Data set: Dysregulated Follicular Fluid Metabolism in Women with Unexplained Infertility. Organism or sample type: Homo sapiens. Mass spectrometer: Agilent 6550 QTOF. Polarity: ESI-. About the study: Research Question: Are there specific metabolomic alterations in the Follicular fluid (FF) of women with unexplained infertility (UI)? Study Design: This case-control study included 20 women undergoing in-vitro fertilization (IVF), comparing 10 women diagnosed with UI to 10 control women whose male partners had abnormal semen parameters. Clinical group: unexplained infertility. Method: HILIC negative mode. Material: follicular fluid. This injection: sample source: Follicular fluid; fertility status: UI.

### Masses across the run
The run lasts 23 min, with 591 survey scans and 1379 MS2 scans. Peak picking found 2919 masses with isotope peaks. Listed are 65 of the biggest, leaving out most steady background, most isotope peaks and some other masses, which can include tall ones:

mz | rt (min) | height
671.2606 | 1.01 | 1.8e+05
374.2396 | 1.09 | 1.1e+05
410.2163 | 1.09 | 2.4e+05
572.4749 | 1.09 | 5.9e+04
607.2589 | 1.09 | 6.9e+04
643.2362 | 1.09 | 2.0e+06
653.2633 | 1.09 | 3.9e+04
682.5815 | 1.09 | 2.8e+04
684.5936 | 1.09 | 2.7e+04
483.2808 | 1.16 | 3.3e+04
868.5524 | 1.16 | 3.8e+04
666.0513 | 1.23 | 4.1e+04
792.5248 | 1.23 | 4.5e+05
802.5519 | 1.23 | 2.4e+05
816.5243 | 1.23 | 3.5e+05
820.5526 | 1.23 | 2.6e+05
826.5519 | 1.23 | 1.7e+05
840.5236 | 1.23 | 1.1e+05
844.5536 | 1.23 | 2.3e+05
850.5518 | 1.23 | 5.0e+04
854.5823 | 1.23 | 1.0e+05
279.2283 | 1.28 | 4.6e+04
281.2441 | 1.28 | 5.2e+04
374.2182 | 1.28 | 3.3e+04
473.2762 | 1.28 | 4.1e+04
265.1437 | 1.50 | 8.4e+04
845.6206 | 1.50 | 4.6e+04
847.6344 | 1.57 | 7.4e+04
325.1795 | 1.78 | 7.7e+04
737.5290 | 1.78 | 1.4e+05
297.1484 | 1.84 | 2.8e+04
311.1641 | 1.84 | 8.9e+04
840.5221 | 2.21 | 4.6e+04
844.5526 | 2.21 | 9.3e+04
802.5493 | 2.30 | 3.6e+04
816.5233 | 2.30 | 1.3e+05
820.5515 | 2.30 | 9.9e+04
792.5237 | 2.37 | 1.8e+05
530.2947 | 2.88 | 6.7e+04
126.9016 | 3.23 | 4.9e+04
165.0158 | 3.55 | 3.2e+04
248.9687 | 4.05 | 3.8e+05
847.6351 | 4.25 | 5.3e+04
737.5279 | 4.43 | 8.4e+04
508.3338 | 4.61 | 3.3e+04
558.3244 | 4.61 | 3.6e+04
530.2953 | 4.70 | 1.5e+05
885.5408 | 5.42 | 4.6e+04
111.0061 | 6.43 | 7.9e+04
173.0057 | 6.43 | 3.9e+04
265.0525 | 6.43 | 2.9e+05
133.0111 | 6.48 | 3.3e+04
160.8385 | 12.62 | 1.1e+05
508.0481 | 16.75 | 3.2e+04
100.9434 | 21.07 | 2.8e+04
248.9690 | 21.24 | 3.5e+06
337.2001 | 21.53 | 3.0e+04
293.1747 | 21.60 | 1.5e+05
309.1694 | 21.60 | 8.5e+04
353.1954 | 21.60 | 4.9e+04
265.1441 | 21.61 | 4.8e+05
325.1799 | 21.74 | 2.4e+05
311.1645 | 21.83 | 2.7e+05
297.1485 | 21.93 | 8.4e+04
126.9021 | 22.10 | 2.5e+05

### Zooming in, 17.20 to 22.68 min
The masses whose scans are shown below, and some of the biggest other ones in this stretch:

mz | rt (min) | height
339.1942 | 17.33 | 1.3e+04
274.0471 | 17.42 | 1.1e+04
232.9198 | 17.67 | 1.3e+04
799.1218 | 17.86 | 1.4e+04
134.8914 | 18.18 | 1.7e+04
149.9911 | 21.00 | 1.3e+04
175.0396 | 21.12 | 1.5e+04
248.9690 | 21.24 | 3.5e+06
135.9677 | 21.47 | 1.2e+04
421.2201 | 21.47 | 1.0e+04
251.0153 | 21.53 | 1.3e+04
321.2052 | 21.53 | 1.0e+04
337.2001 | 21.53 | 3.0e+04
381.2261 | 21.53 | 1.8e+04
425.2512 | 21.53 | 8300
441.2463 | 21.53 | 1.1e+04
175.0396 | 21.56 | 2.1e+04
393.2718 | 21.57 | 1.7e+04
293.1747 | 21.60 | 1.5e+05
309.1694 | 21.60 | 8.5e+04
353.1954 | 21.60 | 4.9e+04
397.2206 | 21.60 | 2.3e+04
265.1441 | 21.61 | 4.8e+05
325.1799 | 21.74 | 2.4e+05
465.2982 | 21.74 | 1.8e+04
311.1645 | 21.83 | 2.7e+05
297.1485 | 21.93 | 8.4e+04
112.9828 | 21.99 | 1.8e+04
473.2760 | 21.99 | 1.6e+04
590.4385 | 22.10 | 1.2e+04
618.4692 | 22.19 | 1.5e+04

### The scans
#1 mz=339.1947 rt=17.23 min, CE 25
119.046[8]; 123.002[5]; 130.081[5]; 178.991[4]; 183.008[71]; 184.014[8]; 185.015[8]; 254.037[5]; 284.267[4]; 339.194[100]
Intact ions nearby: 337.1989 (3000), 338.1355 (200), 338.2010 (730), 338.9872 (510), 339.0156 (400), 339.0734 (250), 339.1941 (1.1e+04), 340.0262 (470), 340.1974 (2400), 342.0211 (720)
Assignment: Tentative composition C22H27O3-.

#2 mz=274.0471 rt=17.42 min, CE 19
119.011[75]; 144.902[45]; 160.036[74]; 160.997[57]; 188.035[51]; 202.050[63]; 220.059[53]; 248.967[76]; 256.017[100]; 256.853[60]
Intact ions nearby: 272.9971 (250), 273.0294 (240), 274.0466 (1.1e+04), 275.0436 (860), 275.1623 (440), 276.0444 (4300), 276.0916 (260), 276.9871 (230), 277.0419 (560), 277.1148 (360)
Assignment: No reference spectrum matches. No confident formula.

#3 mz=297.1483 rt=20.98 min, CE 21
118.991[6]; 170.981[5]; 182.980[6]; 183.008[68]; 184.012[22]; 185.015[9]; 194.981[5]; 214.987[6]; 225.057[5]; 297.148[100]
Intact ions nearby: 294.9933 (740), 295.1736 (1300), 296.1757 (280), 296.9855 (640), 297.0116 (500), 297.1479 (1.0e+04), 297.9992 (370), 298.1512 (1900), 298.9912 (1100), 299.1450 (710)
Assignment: Tentative composition C19H21O3-. Estimated probability 0.78.

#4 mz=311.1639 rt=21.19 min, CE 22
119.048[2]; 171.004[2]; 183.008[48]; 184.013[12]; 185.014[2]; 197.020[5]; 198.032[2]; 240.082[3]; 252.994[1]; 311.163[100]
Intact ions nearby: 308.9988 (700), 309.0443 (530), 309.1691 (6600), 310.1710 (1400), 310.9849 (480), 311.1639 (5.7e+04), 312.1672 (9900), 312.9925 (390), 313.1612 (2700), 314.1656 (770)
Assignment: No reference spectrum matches. Tentative formulas, best first: C20H23O3- 0.38.

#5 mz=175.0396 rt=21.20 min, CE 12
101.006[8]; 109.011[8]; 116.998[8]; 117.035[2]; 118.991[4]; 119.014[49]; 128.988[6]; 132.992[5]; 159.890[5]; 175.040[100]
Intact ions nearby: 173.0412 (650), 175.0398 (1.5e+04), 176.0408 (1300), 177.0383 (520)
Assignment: The ion is C10H7O3-. This scan alone may not settle the call. Estimated probability 0.92.

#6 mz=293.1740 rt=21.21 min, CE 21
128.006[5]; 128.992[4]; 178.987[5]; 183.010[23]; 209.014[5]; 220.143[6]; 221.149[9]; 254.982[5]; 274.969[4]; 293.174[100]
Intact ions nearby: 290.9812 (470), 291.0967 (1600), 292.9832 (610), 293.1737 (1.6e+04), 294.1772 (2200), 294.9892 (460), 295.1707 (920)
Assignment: Tentative composition C17H25O4-.

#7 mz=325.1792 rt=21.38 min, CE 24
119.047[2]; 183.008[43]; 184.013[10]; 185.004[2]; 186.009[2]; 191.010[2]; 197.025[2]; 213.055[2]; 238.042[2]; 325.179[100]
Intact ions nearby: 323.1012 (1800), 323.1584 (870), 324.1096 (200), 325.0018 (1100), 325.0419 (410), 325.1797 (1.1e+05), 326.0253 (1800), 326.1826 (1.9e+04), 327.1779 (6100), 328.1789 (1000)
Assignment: Probably not a sample metabolite as such: iron adduct ion, FeC12H33N2O4-. Estimated probability 0.54.

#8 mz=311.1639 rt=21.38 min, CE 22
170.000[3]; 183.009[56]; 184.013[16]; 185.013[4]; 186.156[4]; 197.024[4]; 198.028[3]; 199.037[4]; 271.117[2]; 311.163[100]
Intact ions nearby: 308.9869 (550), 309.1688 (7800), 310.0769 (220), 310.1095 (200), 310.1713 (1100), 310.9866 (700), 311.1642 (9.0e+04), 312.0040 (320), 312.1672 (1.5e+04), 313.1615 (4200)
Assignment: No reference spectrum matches. No confident formula.

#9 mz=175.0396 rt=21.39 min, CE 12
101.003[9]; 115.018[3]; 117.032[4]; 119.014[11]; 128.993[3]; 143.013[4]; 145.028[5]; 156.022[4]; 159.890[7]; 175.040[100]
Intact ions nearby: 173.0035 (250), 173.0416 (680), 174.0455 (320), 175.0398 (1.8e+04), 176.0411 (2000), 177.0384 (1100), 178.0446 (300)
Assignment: The ion is C10H7O3-. This scan alone may not settle the call.

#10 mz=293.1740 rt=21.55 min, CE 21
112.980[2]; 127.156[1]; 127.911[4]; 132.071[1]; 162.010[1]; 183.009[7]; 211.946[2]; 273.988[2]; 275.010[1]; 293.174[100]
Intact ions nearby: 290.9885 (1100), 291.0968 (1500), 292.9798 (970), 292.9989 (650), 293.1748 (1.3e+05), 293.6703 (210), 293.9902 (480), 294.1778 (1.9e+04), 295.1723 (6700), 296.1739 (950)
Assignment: Tentative composition C17H25O4-.

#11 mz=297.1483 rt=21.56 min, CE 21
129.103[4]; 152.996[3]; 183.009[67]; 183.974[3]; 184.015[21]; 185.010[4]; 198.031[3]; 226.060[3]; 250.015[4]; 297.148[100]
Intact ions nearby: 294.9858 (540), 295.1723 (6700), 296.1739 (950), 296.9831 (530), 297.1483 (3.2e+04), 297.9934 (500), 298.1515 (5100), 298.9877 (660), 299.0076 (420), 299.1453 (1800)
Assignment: Tentative composition C19H21O3-. This scan alone may not settle the call.

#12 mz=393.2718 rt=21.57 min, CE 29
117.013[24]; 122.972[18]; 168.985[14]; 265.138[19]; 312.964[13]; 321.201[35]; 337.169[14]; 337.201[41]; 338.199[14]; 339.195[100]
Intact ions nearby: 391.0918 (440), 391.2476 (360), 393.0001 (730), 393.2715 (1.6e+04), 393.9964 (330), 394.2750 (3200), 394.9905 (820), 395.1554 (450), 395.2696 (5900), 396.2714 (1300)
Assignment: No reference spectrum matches. No confident formula.

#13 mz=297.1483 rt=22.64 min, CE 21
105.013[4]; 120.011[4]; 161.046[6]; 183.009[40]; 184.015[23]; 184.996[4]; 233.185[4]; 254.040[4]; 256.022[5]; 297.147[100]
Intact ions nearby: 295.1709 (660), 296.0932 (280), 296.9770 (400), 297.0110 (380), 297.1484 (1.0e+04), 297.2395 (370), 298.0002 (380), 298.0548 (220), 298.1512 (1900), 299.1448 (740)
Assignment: The ion is C19H21O3-. This scan alone may not settle the call.

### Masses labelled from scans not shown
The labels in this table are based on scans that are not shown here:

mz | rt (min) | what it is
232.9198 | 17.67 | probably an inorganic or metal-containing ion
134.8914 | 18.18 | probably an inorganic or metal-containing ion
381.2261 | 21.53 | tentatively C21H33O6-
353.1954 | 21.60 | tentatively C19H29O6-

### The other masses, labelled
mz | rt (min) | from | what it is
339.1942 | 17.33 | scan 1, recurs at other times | tentatively C22H27O3- (perhaps background, or a peak's tail)
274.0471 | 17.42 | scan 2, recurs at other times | not assigned (perhaps background, or a peak's tail)
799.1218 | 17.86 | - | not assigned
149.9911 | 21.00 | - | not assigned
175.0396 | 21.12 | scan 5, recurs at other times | probably C10H7O3- (perhaps background, or a peak's tail)
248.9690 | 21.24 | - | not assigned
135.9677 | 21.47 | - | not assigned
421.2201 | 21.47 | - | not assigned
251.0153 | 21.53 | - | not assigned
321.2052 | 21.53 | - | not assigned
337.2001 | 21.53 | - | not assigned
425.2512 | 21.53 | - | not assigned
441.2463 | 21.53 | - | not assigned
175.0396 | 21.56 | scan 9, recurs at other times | probably C10H7O3- (perhaps background, or a peak's tail)
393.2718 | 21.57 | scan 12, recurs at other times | not assigned (perhaps background, or a peak's tail)
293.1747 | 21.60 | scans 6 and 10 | tentatively C17H25O4-
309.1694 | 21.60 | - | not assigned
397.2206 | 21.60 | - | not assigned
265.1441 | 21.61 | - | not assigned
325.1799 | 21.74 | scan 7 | probably an iron adduct ion
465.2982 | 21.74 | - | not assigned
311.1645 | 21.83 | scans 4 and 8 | not assigned
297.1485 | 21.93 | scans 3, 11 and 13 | tentatively C19H21O3-
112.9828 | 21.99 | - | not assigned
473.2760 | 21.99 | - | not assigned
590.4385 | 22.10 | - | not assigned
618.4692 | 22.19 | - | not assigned